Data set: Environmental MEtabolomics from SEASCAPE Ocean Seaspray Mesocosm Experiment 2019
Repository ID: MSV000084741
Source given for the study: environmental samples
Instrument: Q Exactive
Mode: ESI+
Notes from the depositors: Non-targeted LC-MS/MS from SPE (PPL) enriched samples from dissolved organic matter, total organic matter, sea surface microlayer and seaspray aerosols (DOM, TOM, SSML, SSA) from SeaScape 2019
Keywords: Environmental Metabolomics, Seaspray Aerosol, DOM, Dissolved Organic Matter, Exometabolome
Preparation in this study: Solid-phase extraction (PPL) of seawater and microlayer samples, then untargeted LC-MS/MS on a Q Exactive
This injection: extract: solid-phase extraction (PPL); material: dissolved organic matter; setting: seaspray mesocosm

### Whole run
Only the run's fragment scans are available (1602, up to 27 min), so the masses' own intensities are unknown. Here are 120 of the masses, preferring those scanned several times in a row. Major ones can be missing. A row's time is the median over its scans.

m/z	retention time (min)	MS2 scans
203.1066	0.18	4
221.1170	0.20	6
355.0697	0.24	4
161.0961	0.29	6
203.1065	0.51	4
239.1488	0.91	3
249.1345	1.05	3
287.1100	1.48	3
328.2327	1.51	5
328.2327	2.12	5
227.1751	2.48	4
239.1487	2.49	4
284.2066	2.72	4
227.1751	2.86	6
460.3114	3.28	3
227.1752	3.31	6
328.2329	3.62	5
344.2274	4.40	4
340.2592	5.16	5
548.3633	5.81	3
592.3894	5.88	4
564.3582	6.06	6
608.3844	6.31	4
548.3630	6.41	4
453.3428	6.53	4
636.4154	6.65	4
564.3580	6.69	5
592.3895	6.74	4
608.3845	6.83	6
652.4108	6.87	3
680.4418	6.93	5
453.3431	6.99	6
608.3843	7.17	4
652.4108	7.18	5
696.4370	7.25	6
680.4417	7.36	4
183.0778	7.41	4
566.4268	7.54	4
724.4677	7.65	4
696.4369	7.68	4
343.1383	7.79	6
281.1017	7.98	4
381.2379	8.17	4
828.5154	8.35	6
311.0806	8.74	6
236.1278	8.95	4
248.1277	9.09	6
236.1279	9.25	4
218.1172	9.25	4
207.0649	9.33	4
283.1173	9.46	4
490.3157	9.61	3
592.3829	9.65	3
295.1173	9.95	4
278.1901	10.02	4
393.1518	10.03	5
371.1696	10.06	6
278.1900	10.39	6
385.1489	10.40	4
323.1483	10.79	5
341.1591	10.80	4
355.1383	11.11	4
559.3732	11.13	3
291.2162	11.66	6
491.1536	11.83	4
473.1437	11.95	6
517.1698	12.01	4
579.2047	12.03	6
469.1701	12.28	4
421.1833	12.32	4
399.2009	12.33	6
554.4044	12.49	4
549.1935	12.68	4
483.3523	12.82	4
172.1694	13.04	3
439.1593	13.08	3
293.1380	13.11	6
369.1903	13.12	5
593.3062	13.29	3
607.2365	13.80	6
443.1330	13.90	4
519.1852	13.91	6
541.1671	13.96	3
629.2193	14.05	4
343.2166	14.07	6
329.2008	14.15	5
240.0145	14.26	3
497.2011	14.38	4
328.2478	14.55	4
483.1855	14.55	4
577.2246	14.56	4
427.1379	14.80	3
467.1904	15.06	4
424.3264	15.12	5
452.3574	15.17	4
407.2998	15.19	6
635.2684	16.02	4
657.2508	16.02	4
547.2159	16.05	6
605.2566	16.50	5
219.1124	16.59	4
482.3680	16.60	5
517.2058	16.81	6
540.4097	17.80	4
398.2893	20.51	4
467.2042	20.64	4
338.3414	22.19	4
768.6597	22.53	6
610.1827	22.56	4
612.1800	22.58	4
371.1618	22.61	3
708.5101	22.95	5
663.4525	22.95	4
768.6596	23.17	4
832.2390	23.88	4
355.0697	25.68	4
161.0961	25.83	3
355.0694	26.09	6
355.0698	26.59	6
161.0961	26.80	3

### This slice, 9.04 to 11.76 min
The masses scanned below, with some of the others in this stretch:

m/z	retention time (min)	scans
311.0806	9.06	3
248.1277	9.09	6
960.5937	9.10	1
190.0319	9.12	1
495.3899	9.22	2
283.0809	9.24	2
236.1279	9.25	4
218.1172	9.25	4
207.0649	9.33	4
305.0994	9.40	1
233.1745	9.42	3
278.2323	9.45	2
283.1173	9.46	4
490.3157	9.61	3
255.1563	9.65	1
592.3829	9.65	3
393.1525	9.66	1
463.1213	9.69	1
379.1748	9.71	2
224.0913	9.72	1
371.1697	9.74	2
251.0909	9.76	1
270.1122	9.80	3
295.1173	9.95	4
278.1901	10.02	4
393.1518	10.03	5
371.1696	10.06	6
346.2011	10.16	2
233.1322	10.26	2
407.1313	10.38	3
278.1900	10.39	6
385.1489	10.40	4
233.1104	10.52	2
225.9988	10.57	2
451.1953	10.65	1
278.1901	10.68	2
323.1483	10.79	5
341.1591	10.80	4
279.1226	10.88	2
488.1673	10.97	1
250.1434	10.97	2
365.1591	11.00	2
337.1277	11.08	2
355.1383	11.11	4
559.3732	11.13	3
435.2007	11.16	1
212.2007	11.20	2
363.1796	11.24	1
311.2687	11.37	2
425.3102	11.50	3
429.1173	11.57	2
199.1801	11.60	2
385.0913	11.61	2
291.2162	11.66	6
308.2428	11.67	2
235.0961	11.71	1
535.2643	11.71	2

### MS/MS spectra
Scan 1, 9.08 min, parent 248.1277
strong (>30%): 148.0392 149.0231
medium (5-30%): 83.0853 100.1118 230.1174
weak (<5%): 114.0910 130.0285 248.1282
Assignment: Likely 2-(cyclohexylcarbamoyl)benzoic acid, O=C(O)c1ccccc1C(=O)NC1CCCCC1 (C14H17NO3, [M+H]+). Likely class: Benzene and substituted derivatives.
Chance of each structure for C14H17NO3 [M+H]+: 2-(cyclohexylcarbamoyl)benzoic acid, O=C(O)c1ccccc1C(=O)NC1CCCCC1: 76%; something else: 24%
Peak formulas, by exact mass: m/z 248.1282 precursor; m/z 230.1174 C14H16NO2+ (H2O lost); m/z 149.0231 C8H5O3+ (C6H13N lost); m/z 148.0392 C8H6NO2+ (C6H12O lost); m/z 100.1118 C6H14N+ (C8H4O3 lost); m/z 83.0853 C6H11+ (C8H7NO3 lost)

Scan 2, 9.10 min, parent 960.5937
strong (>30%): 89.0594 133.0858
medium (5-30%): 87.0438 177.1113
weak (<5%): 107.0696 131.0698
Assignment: Likely OCCOCCOCCOCCOCCOCCOCCOCCOCCOCCOCCOCCOCCOCCOCCOCCOCCOCCOCCOCCOCCO (C42H86O22, [M+NH4]+). Likely class: Organooxygen compounds.
Chance of each structure for C42H86O22 [M+NH4]+: OCCOCCOCCOCCOCCOCCOCCOCCOCCOCCOCCOCCOCCOCCOCCOCCOCCOCCOCCOCCOCCO: 77%; something else: 23%
Peak formulas, by exact mass: m/z 177.1113 C8H17O4+; m/z 133.0858 C6H13O3+; m/z 131.0698 C6H11O3+; m/z 107.0696 C4H11O3+; m/z 89.0594 C4H9O2+; m/z 87.0438 C4H7O2+

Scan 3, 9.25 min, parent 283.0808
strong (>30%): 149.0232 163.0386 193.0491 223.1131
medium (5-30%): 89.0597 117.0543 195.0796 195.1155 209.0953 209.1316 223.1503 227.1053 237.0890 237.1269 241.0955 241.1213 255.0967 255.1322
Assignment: Likely formula C13H14O7 ([M+H]+, ion C13H15O7+).

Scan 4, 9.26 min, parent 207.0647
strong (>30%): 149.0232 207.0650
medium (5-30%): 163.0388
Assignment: The ion is C11H11O4+.
Peak formulas, by exact mass: m/z 207.0650 precursor; m/z 163.0388 C9H7O3+ (C2H4O lost); m/z 149.0232 C8H5O3+ (C3H6O lost)

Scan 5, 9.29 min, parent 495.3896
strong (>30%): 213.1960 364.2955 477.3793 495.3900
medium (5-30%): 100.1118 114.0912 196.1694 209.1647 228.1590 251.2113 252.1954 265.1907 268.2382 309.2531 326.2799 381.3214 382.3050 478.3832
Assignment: Likely formula C27H50N4O4 ([M+H]+, ion C27H51N4O4+). Likely class: Lactams.
Peak formulas, by exact mass: m/z 495.3900 precursor; m/z 477.3793 C27H49N4O3+ (H2O lost); m/z 382.3050 C21H40N3O3+ (C6H11NO lost); m/z 381.3214 C21H41N4O2+ (C6H10O2 lost); m/z 364.2955 C21H38N3O2+ (C6H13NO2 lost); m/z 326.2799 C18H36N3O2+ (C9H15NO2 lost); m/z 309.2531 C18H33N2O2+ (C9H18N2O2 lost); m/z 268.2382 C15H30N3O+; m/z 265.1907 C15H25N2O2+; m/z 252.1954 C15H26NO2+; m/z 251.2113 C15H27N2O+; m/z 228.1590 C12H22NO3+; m/z 213.1960 C12H25N2O+; m/z 209.1647 C12H21N2O+; m/z 196.1694 C12H22NO+; m/z 114.0912 C6H12NO+; m/z 100.1118 C6H14N+

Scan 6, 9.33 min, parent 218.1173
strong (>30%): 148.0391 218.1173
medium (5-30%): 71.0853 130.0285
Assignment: The ion is C13H16NO2+.
Chance of each structure: 2-pentylisoindole-1,3-dione, CCCCCN1C(=O)c2ccccc2C1=O as [M+H]+: 17%; 2-(2,2-dimethylpropyl)isoindole-1,3-dione, CC(C)(C)CN1C(=O)c2ccccc2C1=O as [M+H]+: 5%; 2-[(2S)-2-methylbutyl]isoindole-1,3-dione, CCC(C)CN1C(=O)c2ccccc2C1=O as [M+H]+: 5%; 2-(3-methylbutyl)isoindole-1,3-dione, CC(C)CCN1C(=O)c2ccccc2C1=O as [M+H]+: 5%; 2-(3-methylbutylcarbamoyl)benzoic acid, CC(C)CCNC(=O)c1ccccc1C(=O)O as [M+H-H2O]+: 3%; something else: 65%
Peak formulas, by exact mass: m/z 218.1173 precursor; m/z 148.0391 C8H6NO2+ (C5H10 lost); m/z 71.0853 C5H11+ (C8H5NO2 lost)

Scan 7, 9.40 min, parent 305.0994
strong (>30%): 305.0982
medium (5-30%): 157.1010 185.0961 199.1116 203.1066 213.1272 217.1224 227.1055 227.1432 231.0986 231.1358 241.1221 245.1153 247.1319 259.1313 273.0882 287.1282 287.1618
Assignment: Best ion formula, uncertain: C14H18NaO6+. This scan alone may not settle the call.
Peak formulas, by exact mass: m/z 305.0982 precursor; m/z 231.0986 C12H16NaO3+ (C2H2O3 lost); m/z 203.1066 C13H15O2+ (CH3NaO4 lost); m/z 185.0961 C13H13O+; m/z 157.1010 C12H13+ (C2H5NaO6 lost)

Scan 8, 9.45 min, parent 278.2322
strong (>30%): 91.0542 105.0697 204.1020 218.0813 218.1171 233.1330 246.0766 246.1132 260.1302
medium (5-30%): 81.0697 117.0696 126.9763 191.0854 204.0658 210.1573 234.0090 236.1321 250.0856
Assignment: Formula: undetermined. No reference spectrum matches.

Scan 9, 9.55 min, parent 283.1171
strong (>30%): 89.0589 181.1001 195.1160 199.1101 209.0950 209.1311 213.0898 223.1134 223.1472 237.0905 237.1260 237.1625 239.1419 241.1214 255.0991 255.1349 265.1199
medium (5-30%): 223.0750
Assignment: Best ion formula, uncertain: C14H19O6+. This scan alone may not settle the call.

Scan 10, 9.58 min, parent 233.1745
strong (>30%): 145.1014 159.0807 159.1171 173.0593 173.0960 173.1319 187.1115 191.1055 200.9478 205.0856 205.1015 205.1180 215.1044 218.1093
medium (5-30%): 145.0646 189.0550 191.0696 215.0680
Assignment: Formula: undetermined. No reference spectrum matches.

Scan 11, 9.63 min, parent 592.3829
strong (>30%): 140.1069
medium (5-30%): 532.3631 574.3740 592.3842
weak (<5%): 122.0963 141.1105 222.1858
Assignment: The ion is C33H54NO8+.
Peak formulas, by exact mass: m/z 592.3842 precursor; m/z 574.3740 C33H52NO7+ (H2O lost); m/z 532.3631 C31H50NO6+ (C2H4O2 lost); m/z 140.1069 C8H14NO+

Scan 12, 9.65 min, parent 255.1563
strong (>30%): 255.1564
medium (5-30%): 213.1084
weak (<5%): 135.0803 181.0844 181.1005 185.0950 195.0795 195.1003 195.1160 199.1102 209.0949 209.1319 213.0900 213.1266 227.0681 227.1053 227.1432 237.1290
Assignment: Precursor loses C3H6 to 213.1084. Formula: undetermined. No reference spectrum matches.

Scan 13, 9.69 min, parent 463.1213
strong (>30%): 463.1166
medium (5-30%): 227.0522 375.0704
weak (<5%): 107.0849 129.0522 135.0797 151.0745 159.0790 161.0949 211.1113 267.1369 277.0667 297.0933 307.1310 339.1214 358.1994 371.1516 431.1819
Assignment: By mass alone: 135.0797 C9H11O+, 107.0849 C8H11+. Formula: undetermined. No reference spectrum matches.

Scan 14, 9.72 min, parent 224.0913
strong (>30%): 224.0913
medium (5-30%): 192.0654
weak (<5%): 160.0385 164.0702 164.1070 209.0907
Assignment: The ion is C11H14NO4+.
Peak formulas, by exact mass: m/z 224.0913 precursor; m/z 192.0654 C10H10NO3+ (CH4O lost); m/z 164.0702 C9H10NO2+ (C2H4O2 lost); m/z 160.0385 C9H6NO2+

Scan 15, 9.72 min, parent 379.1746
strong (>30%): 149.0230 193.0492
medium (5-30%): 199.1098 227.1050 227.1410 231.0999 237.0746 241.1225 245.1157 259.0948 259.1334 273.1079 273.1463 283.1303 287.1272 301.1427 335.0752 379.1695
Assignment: Likely formula C20H26O7 ([M+H]+, ion C20H27O7+).
Peak formulas, by exact mass: m/z 301.1427 C18H21O4+ (C2H6O3 lost); m/z 287.1272 C17H19O4+ (C3H8O3 lost); m/z 241.1225 C16H17O2+ (C4H10O5 lost); m/z 237.0746 C12H13O5+ (C8H14O2 lost); m/z 193.0492 C10H9O4+ (C10H18O3 lost); m/z 149.0230 C8H5O3+

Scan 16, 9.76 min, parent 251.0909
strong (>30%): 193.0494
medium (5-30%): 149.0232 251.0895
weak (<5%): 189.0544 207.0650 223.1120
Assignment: The ion is C13H15O5+. Likely class: Benzene and substituted derivatives.
Peak formulas, by exact mass: m/z 251.0895 precursor; m/z 193.0494 C10H9O4+ (C3H6O lost); m/z 189.0544 C11H9O3+ (C2H6O2 lost); m/z 149.0232 C8H5O3+ (C5H10O2 lost)

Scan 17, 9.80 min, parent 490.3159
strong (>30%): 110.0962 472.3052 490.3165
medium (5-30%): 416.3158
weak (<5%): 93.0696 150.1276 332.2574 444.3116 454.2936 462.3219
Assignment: The ion is C28H44NO6+.
Peak formulas, by exact mass: m/z 490.3165 precursor; m/z 472.3052 C28H42NO5+ (H2O lost); m/z 462.3219 C27H44NO5+ (CO lost); m/z 454.2936 C28H40NO4+ (2 H2O lost); m/z 416.3158 C26H42NO3+ (C2H2O3 lost); m/z 110.0962 C7H12N+

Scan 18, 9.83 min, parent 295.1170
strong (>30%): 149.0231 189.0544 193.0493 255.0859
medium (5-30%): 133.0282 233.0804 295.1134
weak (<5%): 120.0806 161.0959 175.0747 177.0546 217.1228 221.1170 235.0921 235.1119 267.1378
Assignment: The ion is C15H19O6+. Likely class: Benzene and substituted derivatives.
Peak formulas, by exact mass: m/z 255.0859 C12H15O6+ (C3H4 lost); m/z 233.0804 C13H13O4+ (C2H6O2 lost); m/z 193.0493 C10H9O4+ (C5H10O2 lost); m/z 189.0544 C11H9O3+ (C4H10O3 lost); m/z 149.0231 C8H5O3+ (C7H14O3 lost); m/z 133.0282 C8H5O2+ (C7H14O4 lost)

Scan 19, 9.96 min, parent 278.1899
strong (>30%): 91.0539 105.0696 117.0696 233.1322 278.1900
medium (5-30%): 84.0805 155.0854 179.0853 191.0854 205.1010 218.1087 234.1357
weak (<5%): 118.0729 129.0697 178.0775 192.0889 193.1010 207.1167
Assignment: Level 2: Amitriptyline | C20H23N | [M+H]+ | C1(=CCCN(C)C)c2ccccc2CCc2ccccc21. Belongs to Benzenoids / Dibenzocycloheptenes.
Peak formulas, by exact mass: m/z 278.1900 precursor; m/z 233.1322 C18H17+ (C2H7N lost); m/z 207.1167 C16H15+ (C4H9N lost); m/z 205.1010 C16H13+ (C4H11N lost); m/z 193.1010 C15H13+ (C5H11N lost); m/z 191.0854 C15H11+ (C5H13N lost); m/z 179.0853 C14H11+ (C6H13N lost); m/z 155.0854 C12H11+ (C8H13N lost); m/z 129.0697 C10H9+ (C10H15N lost); m/z 117.0696 C9H9+ (C11H15N lost); m/z 105.0696 C8H9+ (C12H15N lost); m/z 91.0539 C7H7+ benzyl/tropylium; m/z 84.0805 C5H10N+ (C15H14 lost)

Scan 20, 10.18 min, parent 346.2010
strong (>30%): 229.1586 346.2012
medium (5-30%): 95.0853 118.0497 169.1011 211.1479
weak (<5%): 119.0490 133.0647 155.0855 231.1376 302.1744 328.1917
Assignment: The ion is C20H28NO4+.
Peak formulas, by exact mass: m/z 346.2012 precursor; m/z 229.1586 C16H21O+ (C4H7NO3 lost); m/z 211.1479 C16H19+ (C4H9NO4 lost); m/z 169.1011 C13H13+ (C7H15NO4 lost); m/z 118.0497 C4H8NO3+; m/z 95.0853 C7H11+

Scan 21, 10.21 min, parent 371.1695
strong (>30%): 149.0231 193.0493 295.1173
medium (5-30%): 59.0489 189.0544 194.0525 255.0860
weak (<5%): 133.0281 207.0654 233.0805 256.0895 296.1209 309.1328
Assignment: Likely formula C18H26O8 ([M+H]+, ion C18H27O8+). Likely class: Benzene and substituted derivatives.
Peak formulas, by exact mass: m/z 309.1328 C16H21O6+ (C2H6O2 lost); m/z 295.1173 C15H19O6+ (C3H8O2 lost); m/z 255.0860 C12H15O6+ (C6H12O2 lost); m/z 193.0493 C10H9O4+ (C8H18O4 lost); m/z 189.0544 C11H9O3+; m/z 149.0231 C8H5O3+; m/z 59.0489 C3H7O+

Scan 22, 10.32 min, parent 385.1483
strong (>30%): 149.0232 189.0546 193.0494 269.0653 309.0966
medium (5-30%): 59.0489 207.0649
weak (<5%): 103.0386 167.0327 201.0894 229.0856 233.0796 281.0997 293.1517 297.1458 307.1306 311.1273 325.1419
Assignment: Likely formula C18H24O9 ([M+H]+, ion C18H25O9+). Likely class: Benzene and substituted derivatives.
Peak formulas, by exact mass: m/z 309.0966 C15H17O7+ (C3H8O2 lost); m/z 269.0653 C12H13O7+ (C6H12O2 lost); m/z 207.0649 C11H11O4+ (C7H14O5 lost); m/z 193.0494 C10H9O4+ (C8H16O5 lost); m/z 189.0546 C11H9O3+ (C7H16O6 lost); m/z 149.0232 C8H5O3+; m/z 103.0386 C4H7O3+; m/z 59.0489 C3H7O+

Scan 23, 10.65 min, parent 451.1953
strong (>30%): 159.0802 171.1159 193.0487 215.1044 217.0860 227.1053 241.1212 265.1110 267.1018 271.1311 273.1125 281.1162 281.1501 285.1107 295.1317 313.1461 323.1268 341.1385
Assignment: Best ion formula, uncertain: C23H31O9+.
Chance of each structure for C23H30O9 [M+H]+: CC(=O)OCC12C(OC(C)=O)CC(C)C3(CC(c4ccoc4)OC3=O)C1CCCC2(O)O: 14%; something else: 86%
Peak formulas, by exact mass: m/z 341.1385 C20H21O5+; m/z 323.1268 C20H19O4+; m/z 285.1107 C17H17O4+ (C6H14O5 lost); m/z 273.1125 C16H17O4+ (C7H14O5 lost); m/z 241.1212 C16H17O2+; m/z 227.1053 C15H15O2+; m/z 217.0860 C13H13O3+; m/z 193.0487 C10H9O4+; m/z 171.1159 C13H15+; m/z 159.0802 C11H11O+

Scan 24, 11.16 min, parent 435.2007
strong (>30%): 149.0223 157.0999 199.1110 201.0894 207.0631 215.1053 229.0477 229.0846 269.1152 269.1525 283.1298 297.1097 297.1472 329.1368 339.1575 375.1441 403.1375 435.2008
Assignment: Best ion formula, uncertain: C23H31O8+.
Peak formulas, by exact mass: m/z 435.2008 precursor; m/z 375.1441 C20H23O7+ (C3H8O lost); m/z 339.1575 C21H23O4+; m/z 329.1368 C19H21O5+ (C4H10O3 lost); m/z 297.1472 C19H21O3+ (C4H10O5 lost); m/z 269.1525 C18H21O2+ (C5H10O6 lost); m/z 229.0846 C14H13O3+; m/z 215.1053 C14H15O2+; m/z 199.1110 C14H15O+; m/z 157.0999 C12H13+; m/z 149.0223 C8H5O3+

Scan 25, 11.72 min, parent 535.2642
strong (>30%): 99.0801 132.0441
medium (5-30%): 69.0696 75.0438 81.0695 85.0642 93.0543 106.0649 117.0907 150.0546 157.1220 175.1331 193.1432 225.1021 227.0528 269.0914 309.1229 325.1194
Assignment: Likely formula C27H38N2O9 ([M+H]+, ion C27H39N2O9+).
Peak formulas, by exact mass: m/z 269.0914 C15H13N2O3+; m/z 225.1021 C14H13N2O+; m/z 193.1432 C9H21O4+; m/z 175.1331 C9H19O3+; m/z 157.1220 C9H17O2+; m/z 150.0546 C8H8NO2+; m/z 132.0441 C8H6NO+; m/z 117.0907 C6H13O2+; m/z 106.0649 C7H8N+; m/z 99.0801 C6H11O+; m/z 93.0543 C3H9O3+; m/z 85.0642 C5H9O+; m/z 81.0695 C6H9+; m/z 75.0438 C3H7O2+; m/z 69.0696 C5H9+

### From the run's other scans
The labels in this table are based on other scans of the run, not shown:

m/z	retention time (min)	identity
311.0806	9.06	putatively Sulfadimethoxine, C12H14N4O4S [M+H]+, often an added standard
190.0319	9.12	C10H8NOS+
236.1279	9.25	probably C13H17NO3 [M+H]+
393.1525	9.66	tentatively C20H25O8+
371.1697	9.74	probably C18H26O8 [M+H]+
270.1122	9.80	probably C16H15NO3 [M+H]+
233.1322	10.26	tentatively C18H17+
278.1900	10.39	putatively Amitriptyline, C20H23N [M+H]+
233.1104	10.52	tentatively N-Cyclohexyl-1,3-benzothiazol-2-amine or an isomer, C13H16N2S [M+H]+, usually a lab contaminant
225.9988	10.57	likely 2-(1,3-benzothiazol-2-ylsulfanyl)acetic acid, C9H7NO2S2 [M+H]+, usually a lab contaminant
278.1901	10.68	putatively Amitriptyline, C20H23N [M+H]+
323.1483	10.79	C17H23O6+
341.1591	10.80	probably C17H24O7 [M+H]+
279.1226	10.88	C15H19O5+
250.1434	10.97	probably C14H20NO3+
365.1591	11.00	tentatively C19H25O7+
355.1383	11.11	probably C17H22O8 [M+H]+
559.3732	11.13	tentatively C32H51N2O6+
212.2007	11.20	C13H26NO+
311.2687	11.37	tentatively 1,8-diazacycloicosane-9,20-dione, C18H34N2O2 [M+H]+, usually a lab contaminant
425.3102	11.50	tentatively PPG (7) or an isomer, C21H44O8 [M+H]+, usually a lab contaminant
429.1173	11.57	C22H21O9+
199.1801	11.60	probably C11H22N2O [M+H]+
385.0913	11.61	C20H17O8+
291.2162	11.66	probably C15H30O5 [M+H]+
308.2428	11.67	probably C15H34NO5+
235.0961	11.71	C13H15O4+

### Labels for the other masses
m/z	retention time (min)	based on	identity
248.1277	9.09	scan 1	likely 2-(cyclohexylcarbamoyl)benzoic acid, C14H17NO3 [M+H]+
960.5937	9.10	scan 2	likely OCCOCCOCCOCCOCCOCCOCCOCCOCCOCCOCCOCCOCCOCCOCCOCCOCCOCCOCCOCCOCCO, C42H86O22 [M+NH4]+, usually a lab contaminant
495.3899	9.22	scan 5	probably C27H50N4O4 [M+H]+
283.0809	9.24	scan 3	probably C13H14O7 [M+H]+
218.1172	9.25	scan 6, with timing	probably [M+H-H2O]+ of the molecule that gives 236.1279 (C13H17NO3)
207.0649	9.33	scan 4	C11H11O4+
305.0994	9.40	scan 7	tentatively C14H18NaO6+
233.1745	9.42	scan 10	unlabelled
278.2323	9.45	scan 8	unlabelled
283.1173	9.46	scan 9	tentatively C14H19O6+
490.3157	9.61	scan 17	C28H44NO6+
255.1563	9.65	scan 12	unlabelled
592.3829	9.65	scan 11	C33H54NO8+
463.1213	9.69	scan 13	unlabelled
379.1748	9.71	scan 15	probably C20H26O7 [M+H]+
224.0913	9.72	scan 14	C11H14NO4+
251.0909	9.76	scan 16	C13H15O5+
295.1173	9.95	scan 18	C15H19O6+
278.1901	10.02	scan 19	putatively Amitriptyline, C20H23N [M+H]+
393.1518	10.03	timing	probably [M+Na]+ of the molecule that gives 371.1696 (C18H26O8)
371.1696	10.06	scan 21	probably C18H26O8 [M+H]+
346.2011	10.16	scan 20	C20H28NO4+
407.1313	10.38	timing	probably [M+Na]+ of the molecule that gives 385.1489 (C18H24O9)
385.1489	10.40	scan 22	probably C18H24O9 [M+H]+
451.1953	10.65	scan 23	tentatively C23H31O9+
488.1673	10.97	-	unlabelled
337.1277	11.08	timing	probably [M+H-H2O]+ of the molecule that gives 355.1383 (C17H22O8)
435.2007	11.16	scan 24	tentatively C23H31O8+
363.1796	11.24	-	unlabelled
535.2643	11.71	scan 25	probably C27H38N2O9 [M+H]+

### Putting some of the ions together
- At 9.25 min, 2 masses probably come from one molecule, C13H17NO3: 236.1279 [M+H]+ and 218.1172 [M+H-H2O]+.
- At 10.06 min, 2 masses probably come from one molecule, C18H26O8: 371.1696 [M+H]+ and 393.1518 [M+Na]+.
- At 10.40 min, 2 masses probably come from one molecule, C18H24O9: 385.1489 [M+H]+ and 407.1313 [M+Na]+.
- At 11.11 min, 2 masses probably come from one molecule, C17H22O8: 355.1383 [M+H]+ and 337.1277 [M+H-H2O]+.